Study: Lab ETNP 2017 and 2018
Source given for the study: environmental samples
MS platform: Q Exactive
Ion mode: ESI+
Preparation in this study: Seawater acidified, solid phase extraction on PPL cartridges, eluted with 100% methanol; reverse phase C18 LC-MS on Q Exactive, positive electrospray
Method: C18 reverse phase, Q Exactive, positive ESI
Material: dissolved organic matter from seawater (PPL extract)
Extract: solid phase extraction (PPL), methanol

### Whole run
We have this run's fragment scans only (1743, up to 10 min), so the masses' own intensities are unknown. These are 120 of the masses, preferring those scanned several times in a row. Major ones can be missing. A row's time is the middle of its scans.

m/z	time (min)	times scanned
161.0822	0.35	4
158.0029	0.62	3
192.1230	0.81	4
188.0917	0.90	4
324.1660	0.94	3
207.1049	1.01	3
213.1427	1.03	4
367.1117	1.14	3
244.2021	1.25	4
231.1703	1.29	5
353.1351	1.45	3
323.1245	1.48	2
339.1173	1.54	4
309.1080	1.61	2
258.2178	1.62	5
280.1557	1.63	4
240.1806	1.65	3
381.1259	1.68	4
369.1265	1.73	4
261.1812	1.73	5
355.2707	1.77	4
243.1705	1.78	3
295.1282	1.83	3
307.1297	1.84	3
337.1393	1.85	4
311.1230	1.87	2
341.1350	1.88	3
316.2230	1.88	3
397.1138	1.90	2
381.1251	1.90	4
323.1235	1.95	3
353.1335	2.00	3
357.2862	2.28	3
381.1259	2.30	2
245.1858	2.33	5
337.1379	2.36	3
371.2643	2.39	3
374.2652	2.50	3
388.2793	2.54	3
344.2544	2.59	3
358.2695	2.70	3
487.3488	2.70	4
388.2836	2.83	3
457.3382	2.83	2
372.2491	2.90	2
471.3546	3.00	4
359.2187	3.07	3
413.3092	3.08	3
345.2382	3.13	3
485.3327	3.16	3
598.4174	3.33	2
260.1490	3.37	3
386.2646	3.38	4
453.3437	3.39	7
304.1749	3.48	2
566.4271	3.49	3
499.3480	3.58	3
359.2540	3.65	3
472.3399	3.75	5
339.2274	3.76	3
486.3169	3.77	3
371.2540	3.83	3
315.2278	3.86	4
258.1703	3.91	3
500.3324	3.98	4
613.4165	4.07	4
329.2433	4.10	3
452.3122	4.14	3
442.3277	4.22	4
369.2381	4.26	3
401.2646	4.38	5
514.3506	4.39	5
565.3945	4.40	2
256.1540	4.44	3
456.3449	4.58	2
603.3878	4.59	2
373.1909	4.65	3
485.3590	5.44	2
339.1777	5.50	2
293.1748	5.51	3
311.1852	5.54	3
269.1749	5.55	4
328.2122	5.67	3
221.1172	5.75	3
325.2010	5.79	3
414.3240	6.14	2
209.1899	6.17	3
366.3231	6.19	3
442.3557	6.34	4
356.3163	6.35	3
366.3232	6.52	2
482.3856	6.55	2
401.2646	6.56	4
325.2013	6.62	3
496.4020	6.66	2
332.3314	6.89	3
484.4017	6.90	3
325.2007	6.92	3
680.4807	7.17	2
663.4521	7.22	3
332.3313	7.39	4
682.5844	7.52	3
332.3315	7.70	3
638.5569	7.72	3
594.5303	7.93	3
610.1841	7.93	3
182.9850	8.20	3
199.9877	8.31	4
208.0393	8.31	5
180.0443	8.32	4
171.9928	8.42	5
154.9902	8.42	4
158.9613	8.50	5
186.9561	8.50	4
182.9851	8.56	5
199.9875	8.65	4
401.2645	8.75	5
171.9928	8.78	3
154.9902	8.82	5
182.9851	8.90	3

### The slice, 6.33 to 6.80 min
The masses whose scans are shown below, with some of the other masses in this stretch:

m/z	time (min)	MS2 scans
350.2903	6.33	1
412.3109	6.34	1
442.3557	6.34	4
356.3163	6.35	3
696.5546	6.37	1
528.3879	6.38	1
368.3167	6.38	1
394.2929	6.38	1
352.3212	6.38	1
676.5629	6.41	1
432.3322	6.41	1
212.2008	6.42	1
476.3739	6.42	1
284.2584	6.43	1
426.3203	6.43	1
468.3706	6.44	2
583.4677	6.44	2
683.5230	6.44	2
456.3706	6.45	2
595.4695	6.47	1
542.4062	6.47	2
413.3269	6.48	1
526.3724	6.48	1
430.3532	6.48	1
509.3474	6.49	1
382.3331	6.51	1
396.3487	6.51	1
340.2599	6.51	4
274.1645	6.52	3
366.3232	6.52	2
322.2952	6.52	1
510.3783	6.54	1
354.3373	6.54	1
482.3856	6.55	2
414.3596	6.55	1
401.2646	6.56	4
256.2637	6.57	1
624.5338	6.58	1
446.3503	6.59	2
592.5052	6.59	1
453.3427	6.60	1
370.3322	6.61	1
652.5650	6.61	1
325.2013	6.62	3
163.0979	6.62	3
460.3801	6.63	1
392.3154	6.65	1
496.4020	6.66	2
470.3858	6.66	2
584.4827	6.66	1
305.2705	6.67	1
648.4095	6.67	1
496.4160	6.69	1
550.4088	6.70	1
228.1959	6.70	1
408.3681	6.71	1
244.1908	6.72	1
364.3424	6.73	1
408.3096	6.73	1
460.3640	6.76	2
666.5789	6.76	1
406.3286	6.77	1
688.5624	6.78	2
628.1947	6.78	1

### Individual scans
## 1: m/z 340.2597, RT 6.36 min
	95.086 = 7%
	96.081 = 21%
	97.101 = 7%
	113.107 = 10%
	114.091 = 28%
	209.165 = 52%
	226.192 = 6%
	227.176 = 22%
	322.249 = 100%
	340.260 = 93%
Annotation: [M+H]+ of C18H33N3O3; a weak lead is O=C1CCCCCNC(=O)CCCCCNC(=O)CCCCCN1 or something close to it. Class: Lactams.
Chance of each structure for C18H33N3O3 [M+H]+: O=C1CCCCCNC(=O)CCCCCNC(=O)CCCCCN1, p=43%; none of these, p=57%
Peak formulas, by exact mass: 340.260: C18H34N3O3+ precursor; 322.249: C18H32N3O2+ (loss of H2O); 227.176: C12H23N2O2+; 226.192: C12H24N3O+; 209.165: C12H21N2O+; 114.091: C6H12NO+; 113.107: C6H13N2+; 97.101: C7H13+; 96.081: C6H10N+; 95.086: C7H11+

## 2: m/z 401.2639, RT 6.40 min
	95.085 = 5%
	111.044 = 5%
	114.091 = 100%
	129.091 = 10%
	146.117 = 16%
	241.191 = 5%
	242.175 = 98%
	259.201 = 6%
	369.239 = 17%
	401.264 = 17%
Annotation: [M+H]+ of C20H36N2O6; a weak lead is COC(=O)CCCCCNC(=O)CCCCC(=O)NCCCCCC(=O)OC or something close to it. Class: Fatty Acyls.
Peak formulas, by exact mass: 401.264: C20H37N2O6+ precursor; 369.239: C19H33N2O5+ (loss of CH4O); 259.201: C13H27N2O3+; 242.175: C13H24NO3+; 241.191: C13H25N2O2+; 146.117: C7H16NO2+; 129.091: C7H13O2+; 114.091: C6H12NO+; 111.044: C6H7O2+; 95.085: C7H11+

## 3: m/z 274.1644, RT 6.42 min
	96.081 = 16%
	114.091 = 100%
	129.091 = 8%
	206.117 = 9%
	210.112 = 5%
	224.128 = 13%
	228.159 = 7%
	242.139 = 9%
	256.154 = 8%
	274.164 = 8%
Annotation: [M+H]+ of C13H23NO5; a weak lead is 6-[(6-methoxy-6-oxohexyl)amino]-6-oxohexanoic acid, COC(=O)CCCCCNC(=O)CCCCC(=O)O or something close to it.
Chance of each structure for C13H23NO5 [M+H]+: 6-[(6-methoxy-6-oxohexyl)amino]-6-oxohexanoic acid, COC(=O)CCCCCNC(=O)CCCCC(=O)O, p=18%; O=C(O)CCCCCNC(=O)CCCCCC(=O)O (in silico), p=4%; none of these, p=78%
Peak formulas, by exact mass: 274.164: C13H24NO5+ precursor; 256.154: C13H22NO4+ (loss of H2O); 242.139: C12H20NO4+ (loss of CH4O); 228.159: C12H22NO3+ (loss of CH2O2); 224.128: C12H18NO3+; 210.112: C11H16NO3+; 206.117: C12H16NO2+; 129.091: C7H13O2+; 114.091: C6H12NO+; 96.081: C6H10N+

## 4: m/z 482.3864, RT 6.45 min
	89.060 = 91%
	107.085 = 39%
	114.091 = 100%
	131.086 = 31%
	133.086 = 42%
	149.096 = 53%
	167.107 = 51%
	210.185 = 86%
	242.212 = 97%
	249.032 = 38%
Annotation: Tentative composition C28H52NO5+. This scan alone may not settle the call.
Peak formulas, by exact mass: 242.212: C14H28NO2+; 210.185: C13H24NO+; 167.107: C10H15O2+; 149.096: C10H13O+; 131.086: C10H11+; 114.091: C6H12NO+; 107.085: C8H11+

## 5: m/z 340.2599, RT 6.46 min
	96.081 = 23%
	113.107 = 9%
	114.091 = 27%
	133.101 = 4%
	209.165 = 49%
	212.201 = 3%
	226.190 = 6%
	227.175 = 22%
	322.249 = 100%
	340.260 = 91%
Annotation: [M+H]+ of C18H33N3O3; a weak lead is O=C1CCCCCNC(=O)CCCCCNC(=O)CCCCCN1 or something close to it.
Chance of each structure for C18H33N3O3 [M+H]+: O=C1CCCCCNC(=O)CCCCCNC(=O)CCCCCN1, p=44%; none of these, p=56%
Peak formulas, by exact mass: 340.260: C18H34N3O3+ precursor; 322.249: C18H32N3O2+ (loss of H2O); 227.175: C12H23N2O2+; 226.190: C12H24N3O+; 209.165: C12H21N2O+; 133.101: C10H13+; 114.091: C6H12NO+; 113.107: C6H13N2+; 96.081: C6H10N+

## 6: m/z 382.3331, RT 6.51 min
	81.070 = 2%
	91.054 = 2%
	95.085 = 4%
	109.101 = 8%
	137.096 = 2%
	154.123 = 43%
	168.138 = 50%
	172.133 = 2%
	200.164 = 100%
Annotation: Likely formula C23H43NO3 ([M+H]+, ion C23H44NO3+).
Peak formulas, by exact mass: 200.164: C11H22NO2+; 168.138: C10H18NO+; 154.123: C9H16NO+; 109.101: C8H13+; 95.085: C7H11+

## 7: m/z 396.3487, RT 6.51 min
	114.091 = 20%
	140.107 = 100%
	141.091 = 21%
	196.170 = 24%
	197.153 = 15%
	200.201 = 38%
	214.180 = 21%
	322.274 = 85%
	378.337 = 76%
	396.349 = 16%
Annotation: Tentative composition C24H46NO3+.
Peak formulas, by exact mass: 396.349: C24H46NO3+ precursor; 378.337: C24H44NO2+ (loss of H2O); 322.274: C20H36NO2+ (loss of C4H10O); 214.180: C12H24NO2+; 200.201: C12H26NO+; 197.153: C12H21O2+; 196.170: C12H22NO+; 141.091: C8H13O2+; 140.107: C8H14NO+; 114.091: C6H12NO+

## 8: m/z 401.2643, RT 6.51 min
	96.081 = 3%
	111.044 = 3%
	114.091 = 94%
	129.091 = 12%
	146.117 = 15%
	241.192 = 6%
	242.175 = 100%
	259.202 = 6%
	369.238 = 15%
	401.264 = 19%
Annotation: [M+H]+ of C20H36N2O6; a weak lead is COC(=O)CCCCCNC(=O)CCCCC(=O)NCCCCCC(=O)OC or something close to it. Class: Fatty Acyls.
Peak formulas, by exact mass: 401.264: C20H37N2O6+ precursor; 369.238: C19H33N2O5+ (loss of CH4O); 259.202: C13H27N2O3+; 242.175: C13H24NO3+; 241.192: C13H25N2O2+; 146.117: C7H16NO2+; 129.091: C7H13O2+; 114.091: C6H12NO+

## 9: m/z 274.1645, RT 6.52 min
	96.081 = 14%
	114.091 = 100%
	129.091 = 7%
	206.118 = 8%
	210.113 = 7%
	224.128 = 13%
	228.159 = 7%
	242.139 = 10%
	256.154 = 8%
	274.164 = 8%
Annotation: [M+H]+ of C13H23NO5; a weak lead is 6-[(6-methoxy-6-oxohexyl)amino]-6-oxohexanoic acid, COC(=O)CCCCCNC(=O)CCCCC(=O)O or something close to it. Class: Fatty Acyls.
Chance of each structure for C13H23NO5 [M+H]+: 6-[(6-methoxy-6-oxohexyl)amino]-6-oxohexanoic acid, COC(=O)CCCCCNC(=O)CCCCC(=O)O, p=18%; O=C(O)CCCCCNC(=O)CCCCCC(=O)O (in silico), p=4%; none of these, p=78%
Peak formulas, by exact mass: 274.164: C13H24NO5+ precursor; 256.154: C13H22NO4+ (loss of H2O); 242.139: C12H20NO4+ (loss of CH4O); 228.159: C12H22NO3+ (loss of CH2O2); 224.128: C12H18NO3+; 210.113: C11H16NO3+; 206.118: C12H16NO2+; 129.091: C7H13O2+; 114.091: C6H12NO+; 96.081: C6H10N+

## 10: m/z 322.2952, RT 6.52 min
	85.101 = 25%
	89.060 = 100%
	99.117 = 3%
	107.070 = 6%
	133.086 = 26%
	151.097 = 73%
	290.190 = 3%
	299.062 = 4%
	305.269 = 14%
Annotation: [M+NH4]+ of C17H36O4; a weak lead is 2-[2-(2-undecoxyethoxy)ethoxy]ethanol, CCCCCCCCCCCOCCOCCOCCO or something close to it. Class: Organooxygen compounds.
Peak formulas, by exact mass: 305.269: C17H37O4+ (loss of NH3); 151.097: C6H15O4+; 107.070: C4H11O3+; 85.101: C6H13+

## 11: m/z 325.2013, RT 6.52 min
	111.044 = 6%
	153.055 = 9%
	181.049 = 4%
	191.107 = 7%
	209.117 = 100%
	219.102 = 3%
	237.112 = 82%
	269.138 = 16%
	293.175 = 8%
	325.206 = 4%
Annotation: Likely formula C18H28O5 ([M+H]+, ion C18H29O5+).
Peak formulas, by exact mass: 293.175: C17H25O4+ (loss of CH4O); 269.138: C14H21O5+ (loss of C4H8); 237.112: C13H17O4+ (loss of C5H12O); 209.117: C12H17O3+; 191.107: C12H15O2+; 181.049: C9H9O4+; 153.055: C8H9O3+; 111.044: C6H7O2+

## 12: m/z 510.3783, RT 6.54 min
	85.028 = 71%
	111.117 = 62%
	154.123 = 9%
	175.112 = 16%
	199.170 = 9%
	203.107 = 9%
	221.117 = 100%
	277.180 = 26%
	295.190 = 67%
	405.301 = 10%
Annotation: Composition C29H52NO6+; not identified further.
Peak formulas, by exact mass: 405.301: C25H41O4+; 295.190: C17H27O4+; 277.180: C17H25O3+; 221.117: C13H17O3+; 203.107: C13H15O2+; 175.112: C12H15O+; 154.123: C9H16NO+; 111.117: C8H15+; 85.028: C4H5O2+

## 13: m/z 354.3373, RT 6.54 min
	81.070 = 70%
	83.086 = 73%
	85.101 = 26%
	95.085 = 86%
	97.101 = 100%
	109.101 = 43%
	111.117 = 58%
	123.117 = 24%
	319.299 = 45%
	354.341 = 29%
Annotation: Composition C22H44NO2+; not identified further.
Peak formulas, by exact mass: 319.299: C22H39O+ (loss of H2O + NH3); 123.117: C9H15+; 111.117: C8H15+; 109.101: C8H13+; 97.101: C7H13+; 95.085: C7H11+; 85.101: C6H13+; 83.086: C6H11+; 81.070: C6H9+

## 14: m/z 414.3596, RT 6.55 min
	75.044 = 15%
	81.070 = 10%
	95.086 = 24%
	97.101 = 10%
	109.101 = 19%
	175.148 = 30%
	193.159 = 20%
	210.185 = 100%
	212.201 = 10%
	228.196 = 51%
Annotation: Tentative composition C24H48NO4+.
Peak formulas, by exact mass: 228.196: C13H26NO2+; 212.201: C13H26NO+; 210.185: C13H24NO+; 193.159: C13H21O+; 175.148: C13H19+; 109.101: C8H13+; 97.101: C7H13+; 95.086: C7H11+; 81.070: C6H9+; 75.044: C3H7O2+

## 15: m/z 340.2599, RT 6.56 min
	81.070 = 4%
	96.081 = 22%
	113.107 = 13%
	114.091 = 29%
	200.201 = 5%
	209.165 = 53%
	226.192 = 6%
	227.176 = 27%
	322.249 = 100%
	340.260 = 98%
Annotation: [M+H]+ of C18H33N3O3; a weak lead is O=C1CCCCCNC(=O)CCCCCNC(=O)CCCCCN1 or something close to it. Class: Lactams.
Chance of each structure for C18H33N3O3 [M+H]+: O=C1CCCCCNC(=O)CCCCCNC(=O)CCCCCN1, p=44%; none of these, p=56%
Peak formulas, by exact mass: 340.260: C18H34N3O3+ precursor; 322.249: C18H32N3O2+ (loss of H2O); 227.176: C12H23N2O2+; 226.192: C12H24N3O+; 209.165: C12H21N2O+; 200.201: C12H26NO+; 114.091: C6H12NO+; 113.107: C6H13N2+; 96.081: C6H10N+; 81.070: C6H9+

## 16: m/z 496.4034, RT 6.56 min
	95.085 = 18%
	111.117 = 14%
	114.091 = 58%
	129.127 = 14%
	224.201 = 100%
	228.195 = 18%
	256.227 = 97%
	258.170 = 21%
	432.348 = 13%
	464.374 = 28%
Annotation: By mass alone: 114.091 C6H12NO+, 111.117 C8H15+, 95.085 C7H11+. Formula: undetermined. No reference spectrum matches.

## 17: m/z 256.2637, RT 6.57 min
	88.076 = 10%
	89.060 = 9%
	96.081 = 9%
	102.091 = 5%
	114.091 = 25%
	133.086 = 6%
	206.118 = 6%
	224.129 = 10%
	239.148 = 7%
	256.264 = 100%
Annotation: Tentative composition C16H34NO+.
Chance of each structure for C16H33NO [M+H]+: N,N-dimethyltetradecanamide, CCCCCCCCCCCCCC(=O)N(C)C, p=4%; Palmitamide, CCCCCCCCCCCCCCCC(N)=O, p=3%; N-(12-methyltridecyl)acetamide, CC(=O)NCCCCCCCCCCCC(C)C, p=3%; none of these, p=90%
Peak formulas, by exact mass: 256.264: C16H34NO+ precursor; 114.091: C6H12NO+; 102.091: C5H12NO+; 96.081: C6H10N+; 88.076: C4H10NO+

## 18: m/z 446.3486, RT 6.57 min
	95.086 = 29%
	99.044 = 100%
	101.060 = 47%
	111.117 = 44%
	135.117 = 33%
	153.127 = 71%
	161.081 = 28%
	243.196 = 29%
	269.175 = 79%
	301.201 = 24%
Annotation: Likely formula C24H44O6 ([M+NH4]+, ion C24H48NO6+).
Peak formulas, by exact mass: 301.201: C16H29O5+; 243.196: C14H27O3+; 161.081: C7H13O4+; 153.127: C10H17O+; 135.117: C10H15+; 111.117: C8H15+; 101.060: C5H9O2+; 99.044: C5H7O2+; 95.086: C7H11+

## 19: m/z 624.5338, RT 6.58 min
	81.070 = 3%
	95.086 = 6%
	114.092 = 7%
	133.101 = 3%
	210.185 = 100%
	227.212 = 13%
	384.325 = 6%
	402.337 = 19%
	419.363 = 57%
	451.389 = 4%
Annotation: By mass alone: 114.092 C6H12NO+, 95.086 C7H11+. Formula: undetermined. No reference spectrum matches.

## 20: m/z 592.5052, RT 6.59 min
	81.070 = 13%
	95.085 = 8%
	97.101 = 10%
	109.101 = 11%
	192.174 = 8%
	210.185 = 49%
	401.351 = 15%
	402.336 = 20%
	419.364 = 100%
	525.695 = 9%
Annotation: By mass alone: 109.101 C8H13+, 97.101 C7H13+, 95.085 C7H11+, 81.070 C6H9+. Formula candidates: C35H66N3O4+ 0.29; C33H71NO5P+ 0.12. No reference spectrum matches.

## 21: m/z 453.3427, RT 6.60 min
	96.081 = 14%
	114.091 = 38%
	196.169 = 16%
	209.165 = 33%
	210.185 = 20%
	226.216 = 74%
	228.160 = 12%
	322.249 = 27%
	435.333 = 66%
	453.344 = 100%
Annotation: Tentative composition C24H45N4O4+.
Peak formulas, by exact mass: 453.344: C24H45N4O4+ precursor; 435.333: C24H43N4O3+ (loss of H2O); 322.249: C18H32N3O2+; 228.160: C12H22NO3+; 226.216: C14H28NO+; 210.185: C13H24NO+; 209.165: C12H21N2O+; 196.169: C12H22NO+; 114.091: C6H12NO+; 96.081: C6H10N+

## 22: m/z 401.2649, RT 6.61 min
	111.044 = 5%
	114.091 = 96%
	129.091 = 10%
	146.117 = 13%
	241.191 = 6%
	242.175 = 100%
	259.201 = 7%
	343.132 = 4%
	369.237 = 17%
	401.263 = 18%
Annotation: [M+H]+ of C20H36N2O6; a weak lead is COC(=O)CCCCCNC(=O)CCCCC(=O)NCCCCCC(=O)OC or something close to it.
Peak formulas, by exact mass: 401.263: C20H37N2O6+ precursor; 369.237: C19H33N2O5+ (loss of CH4O); 259.201: C13H27N2O3+; 242.175: C13H24NO3+; 241.191: C13H25N2O2+; 146.117: C7H16NO2+; 129.091: C7H13O2+; 114.091: C6H12NO+; 111.044: C6H7O2+

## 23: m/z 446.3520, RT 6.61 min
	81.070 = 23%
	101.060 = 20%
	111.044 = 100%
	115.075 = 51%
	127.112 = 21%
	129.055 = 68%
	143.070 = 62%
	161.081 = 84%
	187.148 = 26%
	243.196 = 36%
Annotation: By mass alone: 143.070 C7H11O3+, 129.055 C6H9O3+, 127.112 C8H15O+, 115.075 C6H11O2+, 111.044 C6H7O2+, 101.060 C5H9O2+, 81.070 C6H9+. Formula: undetermined. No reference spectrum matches.

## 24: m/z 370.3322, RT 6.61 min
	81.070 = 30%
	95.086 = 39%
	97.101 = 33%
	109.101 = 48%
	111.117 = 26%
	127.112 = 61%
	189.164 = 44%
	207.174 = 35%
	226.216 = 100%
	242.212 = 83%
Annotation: Composition C22H44NO3+; not identified further.
Peak formulas, by exact mass: 242.212: C14H28NO2+; 226.216: C14H28NO+; 189.164: C14H21+; 127.112: C8H15O+; 111.117: C8H15+; 109.101: C8H13+; 97.101: C7H13+; 95.086: C7H11+; 81.070: C6H9+

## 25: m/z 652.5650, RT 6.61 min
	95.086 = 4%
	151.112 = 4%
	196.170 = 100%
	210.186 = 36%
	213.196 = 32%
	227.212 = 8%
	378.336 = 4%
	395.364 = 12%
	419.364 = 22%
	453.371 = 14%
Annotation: Formula candidates: C38H74N3O5+ 0.09. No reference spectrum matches.

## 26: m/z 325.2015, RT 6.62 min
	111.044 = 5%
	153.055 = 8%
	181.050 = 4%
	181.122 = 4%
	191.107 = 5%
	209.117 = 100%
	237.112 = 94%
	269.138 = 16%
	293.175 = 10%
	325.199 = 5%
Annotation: Likely formula C18H28O5 ([M+H]+, ion C18H29O5+).
Peak formulas, by exact mass: 325.199: C18H29O5+ precursor; 293.175: C17H25O4+ (loss of CH4O); 269.138: C14H21O5+ (loss of C4H8); 237.112: C13H17O4+ (loss of C5H12O); 209.117: C12H17O3+; 191.107: C12H15O2+; 181.050: C9H9O4+; 153.055: C8H9O3+; 111.044: C6H7O2+

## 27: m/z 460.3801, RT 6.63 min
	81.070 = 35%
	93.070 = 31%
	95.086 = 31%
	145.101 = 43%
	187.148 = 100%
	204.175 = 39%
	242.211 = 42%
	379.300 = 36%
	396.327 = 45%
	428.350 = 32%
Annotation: Composition C29H50NO3+; not identified further.
Peak formulas, by exact mass: 428.350: C28H46NO2+ (loss of CH4O); 396.327: C27H42NO+; 379.300: C27H39O+; 242.211: C14H28NO2+; 204.175: C14H22N+; 187.148: C14H19+; 145.101: C11H13+; 95.086: C7H11+; 93.070: C7H9+; 81.070: C6H9+

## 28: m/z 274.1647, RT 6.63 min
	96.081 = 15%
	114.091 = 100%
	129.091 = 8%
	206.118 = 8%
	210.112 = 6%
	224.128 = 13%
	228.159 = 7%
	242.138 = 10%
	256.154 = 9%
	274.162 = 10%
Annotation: [M+H]+ of C13H23NO5; a weak lead is 6-[(6-methoxy-6-oxohexyl)amino]-6-oxohexanoic acid, COC(=O)CCCCCNC(=O)CCCCC(=O)O or something close to it. Class: Fatty Acyls.
Chance of each structure for C13H23NO5 [M+H]+: 6-[(6-methoxy-6-oxohexyl)amino]-6-oxohexanoic acid, COC(=O)CCCCCNC(=O)CCCCC(=O)O, p=18%; O=C(O)CCCCCNC(=O)CCCCCC(=O)O (in silico), p=4%; none of these, p=78%
Peak formulas, by exact mass: 274.162: C13H24NO5+ precursor; 256.154: C13H22NO4+ (loss of H2O); 242.138: C12H20NO4+ (loss of CH4O); 228.159: C12H22NO3+ (loss of CH2O2); 224.128: C12H18NO3+; 210.112: C11H16NO3+; 206.118: C12H16NO2+; 129.091: C7H13O2+; 114.091: C6H12NO+; 96.081: C6H10N+

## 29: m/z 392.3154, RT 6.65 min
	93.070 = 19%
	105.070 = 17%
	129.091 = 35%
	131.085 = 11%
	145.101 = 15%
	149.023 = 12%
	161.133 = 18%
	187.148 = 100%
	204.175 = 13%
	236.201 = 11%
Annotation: Tentative composition C24H42NO3+.
Peak formulas, by exact mass: 236.201: C15H26NO+; 204.175: C14H22N+; 187.148: C14H19+; 161.133: C12H17+; 149.023: C8H5O3+; 145.101: C11H13+; 131.085: C10H11+; 129.091: C7H13O2+; 105.070: C8H9+; 93.070: C7H9+

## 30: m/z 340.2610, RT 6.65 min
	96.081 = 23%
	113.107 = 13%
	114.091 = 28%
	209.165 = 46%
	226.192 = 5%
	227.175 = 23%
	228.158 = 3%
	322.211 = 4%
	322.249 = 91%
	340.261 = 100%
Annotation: [M+H]+ of C18H33N3O3; a weak lead is O=C1CCCCCNC(=O)CCCCCNC(=O)CCCCCN1 or something close to it.
Chance of each structure for C18H33N3O3 [M+H]+: O=C1CCCCCNC(=O)CCCCCNC(=O)CCCCCN1, p=44%; none of these, p=56%
Peak formulas, by exact mass: 340.261: C18H34N3O3+ precursor; 322.249: C18H32N3O2+ (loss of H2O); 227.175: C12H23N2O2+; 226.192: C12H24N3O+; 209.165: C12H21N2O+; 114.091: C6H12NO+; 113.107: C6H13N2+; 96.081: C6H10N+

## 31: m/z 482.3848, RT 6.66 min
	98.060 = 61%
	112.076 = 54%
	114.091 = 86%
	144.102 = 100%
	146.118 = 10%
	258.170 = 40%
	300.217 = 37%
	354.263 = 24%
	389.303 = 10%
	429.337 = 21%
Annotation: Formula candidates: C28H52NO5+ 0.81. If C28H52NO5+: fragment formulas: 429.337 C28H45O3+, 389.303 C25H41O3+, 354.263 C20H36NO4+, 300.217 C16H30NO4+, 258.170 C13H24NO4+, 146.118 C7H16NO2+, 144.102 C7H14NO2+, 114.091 C6H12NO+, 112.076 C6H10NO+, 98.060 C5H8NO+. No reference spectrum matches.

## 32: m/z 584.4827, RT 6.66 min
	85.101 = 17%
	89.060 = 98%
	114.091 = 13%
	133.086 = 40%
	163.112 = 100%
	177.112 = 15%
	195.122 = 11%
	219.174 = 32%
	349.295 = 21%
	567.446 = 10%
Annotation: By mass alone: 163.112 C11H15O+, 133.086 C6H13O3+, 89.060 C4H9O2+, 85.101 C6H13+. Possible markers: 133.086 (polyethylene glycol unit), 89.060 (polyethylene glycol unit). Formula: undetermined. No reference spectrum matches.

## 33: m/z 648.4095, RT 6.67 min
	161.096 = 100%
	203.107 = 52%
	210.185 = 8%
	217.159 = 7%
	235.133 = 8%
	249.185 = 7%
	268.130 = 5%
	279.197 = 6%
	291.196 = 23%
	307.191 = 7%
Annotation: Formula candidates: C36H58NO9+ 0.50. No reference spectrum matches.

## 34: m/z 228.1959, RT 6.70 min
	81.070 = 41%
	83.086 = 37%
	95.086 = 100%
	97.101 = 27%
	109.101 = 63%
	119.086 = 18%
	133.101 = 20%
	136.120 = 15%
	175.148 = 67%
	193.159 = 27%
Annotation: Composition C13H26NO2+; not identified further. Class: Fatty Acyls.
Peak formulas, by exact mass: 193.159: C13H21O+ (loss of H2O + NH3); 175.148: C13H19+ (loss of 2 H2O + NH3); 133.101: C10H13+; 119.086: C9H11+; 109.101: C8H13+; 97.101: C7H13+; 95.086: C7H11+; 83.086: C6H11+; 81.070: C6H9+

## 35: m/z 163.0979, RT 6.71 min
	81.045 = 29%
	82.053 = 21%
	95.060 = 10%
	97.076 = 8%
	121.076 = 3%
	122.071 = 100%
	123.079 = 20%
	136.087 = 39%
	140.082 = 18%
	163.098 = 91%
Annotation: Composition C8H11N4+; not identified further.
Peak formulas, by exact mass: 163.098: C8H11N4+ precursor; 136.087: C7H10N3+ (loss of HCN); 123.079: C6H9N3+•; 122.071: C6H8N3+ (loss of C2H3N); 97.076: C5H9N2+ (loss of C3H2N2); 95.060: C5H7N2+ (loss of C3H4N2); 81.045: C4H5N2+ (loss of C4H6N2)

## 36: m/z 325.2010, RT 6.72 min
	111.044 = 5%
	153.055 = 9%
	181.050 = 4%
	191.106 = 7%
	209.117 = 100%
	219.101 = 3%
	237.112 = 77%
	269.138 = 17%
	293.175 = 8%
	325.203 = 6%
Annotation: Likely formula C18H28O5 ([M+H]+, ion C18H29O5+).
Peak formulas, by exact mass: 325.203: C18H29O5+ precursor; 293.175: C17H25O4+ (loss of CH4O); 269.138: C14H21O5+ (loss of C4H8); 237.112: C13H17O4+ (loss of C5H12O); 209.117: C12H17O3+; 191.106: C12H15O2+; 181.050: C9H9O4+; 153.055: C8H9O3+; 111.044: C6H7O2+

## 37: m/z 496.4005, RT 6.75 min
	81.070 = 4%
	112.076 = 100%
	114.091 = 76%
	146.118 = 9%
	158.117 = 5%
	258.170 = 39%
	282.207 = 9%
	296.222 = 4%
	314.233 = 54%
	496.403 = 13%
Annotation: Likely formula C29H53NO5 ([M+H]+, ion C29H54NO5+).
Peak formulas, by exact mass: 496.403: C29H54NO5+ precursor; 314.233: C17H32NO4+; 296.222: C17H30NO3+; 282.207: C16H28NO3+; 258.170: C13H24NO4+; 158.117: C8H16NO2+; 146.118: C7H16NO2+; 114.091: C6H12NO+; 112.076: C6H10NO+

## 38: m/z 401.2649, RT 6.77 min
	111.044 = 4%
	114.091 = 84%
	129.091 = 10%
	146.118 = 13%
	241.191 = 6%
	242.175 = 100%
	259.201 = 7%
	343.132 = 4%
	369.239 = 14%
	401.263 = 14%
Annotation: [M+H]+ of C20H36N2O6; a weak lead is COC(=O)CCCCCNC(=O)CCCCC(=O)NCCCCCC(=O)OC or something close to it. Class: Fatty Acyls.
Peak formulas, by exact mass: 401.263: C20H37N2O6+ precursor; 369.239: C19H33N2O5+ (loss of CH4O); 259.201: C13H27N2O3+; 242.175: C13H24NO3+; 241.191: C13H25N2O2+; 146.118: C7H16NO2+; 129.091: C7H13O2+; 114.091: C6H12NO+

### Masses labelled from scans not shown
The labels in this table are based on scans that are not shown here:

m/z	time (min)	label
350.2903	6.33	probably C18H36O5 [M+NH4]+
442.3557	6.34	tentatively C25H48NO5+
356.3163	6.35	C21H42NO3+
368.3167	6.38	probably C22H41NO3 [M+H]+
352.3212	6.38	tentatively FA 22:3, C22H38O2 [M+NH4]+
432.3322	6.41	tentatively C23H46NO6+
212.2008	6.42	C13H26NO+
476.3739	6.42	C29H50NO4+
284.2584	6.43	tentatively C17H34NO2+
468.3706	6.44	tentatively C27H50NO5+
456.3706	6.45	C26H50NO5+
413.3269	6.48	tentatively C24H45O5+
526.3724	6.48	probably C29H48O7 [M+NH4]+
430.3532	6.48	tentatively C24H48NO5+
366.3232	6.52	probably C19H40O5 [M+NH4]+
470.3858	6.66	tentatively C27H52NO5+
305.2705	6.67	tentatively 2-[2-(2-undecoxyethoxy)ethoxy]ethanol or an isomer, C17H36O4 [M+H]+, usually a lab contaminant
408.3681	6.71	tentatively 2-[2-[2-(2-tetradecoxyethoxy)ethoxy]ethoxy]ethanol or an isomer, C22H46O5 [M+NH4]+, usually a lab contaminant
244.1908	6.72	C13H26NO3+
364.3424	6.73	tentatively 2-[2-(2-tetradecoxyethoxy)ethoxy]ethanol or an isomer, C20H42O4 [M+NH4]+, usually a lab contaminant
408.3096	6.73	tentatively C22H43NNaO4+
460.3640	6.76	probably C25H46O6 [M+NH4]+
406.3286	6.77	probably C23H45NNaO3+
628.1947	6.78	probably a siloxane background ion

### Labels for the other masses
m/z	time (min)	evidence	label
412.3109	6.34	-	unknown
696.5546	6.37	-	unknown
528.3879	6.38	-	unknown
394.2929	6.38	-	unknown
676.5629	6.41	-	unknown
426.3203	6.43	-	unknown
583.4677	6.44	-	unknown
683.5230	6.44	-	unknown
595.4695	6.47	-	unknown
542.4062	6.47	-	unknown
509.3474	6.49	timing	probably [M+H]+ of the molecule that gives 526.3724 (C29H48O7)
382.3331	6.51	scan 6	probably C23H43NO3 [M+H]+
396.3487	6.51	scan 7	tentatively C24H46NO3+
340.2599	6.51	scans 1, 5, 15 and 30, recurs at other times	tentatively O=C1CCCCCNC(=O)CCCCCNC(=O)CCCCCN1 or an isomer, C18H33N3O3 [M+H]+, usually a lab contaminant (perhaps background, or a peak's tail)
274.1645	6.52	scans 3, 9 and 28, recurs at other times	tentatively 6-[(6-methoxy-6-oxohexyl)amino]-6-oxohexanoic acid or an isomer, C13H23NO5 [M+H]+, usually a lab contaminant (perhaps background, or a peak's tail)
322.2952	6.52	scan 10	tentatively 2-[2-(2-undecoxyethoxy)ethoxy]ethanol or an isomer, C17H36O4 [M+NH4]+, usually a lab contaminant
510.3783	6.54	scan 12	C29H52NO6+
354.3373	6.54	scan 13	C22H44NO2+
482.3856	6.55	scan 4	tentatively C28H52NO5+
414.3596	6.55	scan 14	tentatively C24H48NO4+
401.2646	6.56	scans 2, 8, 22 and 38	tentatively COC(=O)CCCCCNC(=O)CCCCC(=O)NCCCCCC(=O)OC or an isomer, C20H36N2O6 [M+H]+, usually a lab contaminant
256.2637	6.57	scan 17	tentatively C16H34NO+
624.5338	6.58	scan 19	unknown
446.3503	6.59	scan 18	probably C24H44O6 [M+NH4]+
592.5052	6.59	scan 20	unknown
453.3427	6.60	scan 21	tentatively C24H45N4O4+
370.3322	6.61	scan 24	C22H44NO3+
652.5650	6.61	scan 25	unknown
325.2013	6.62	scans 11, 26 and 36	probably C18H28O5 [M+H]+
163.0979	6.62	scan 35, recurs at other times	C8H11N4+ (perhaps background, or a peak's tail)
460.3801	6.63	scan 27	C29H50NO3+
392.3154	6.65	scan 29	tentatively C24H42NO3+
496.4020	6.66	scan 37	probably C29H53NO5 [M+H]+
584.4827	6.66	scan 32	unknown
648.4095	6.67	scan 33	unknown
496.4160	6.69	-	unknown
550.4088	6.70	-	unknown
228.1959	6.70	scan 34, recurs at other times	C13H26NO2+ (perhaps background, or a peak's tail)
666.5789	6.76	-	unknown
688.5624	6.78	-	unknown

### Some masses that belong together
- At 6.48 min, 2 masses probably come from one molecule, C29H48O7: 526.3724 [M+NH4]+ and 509.3474 [M+H]+.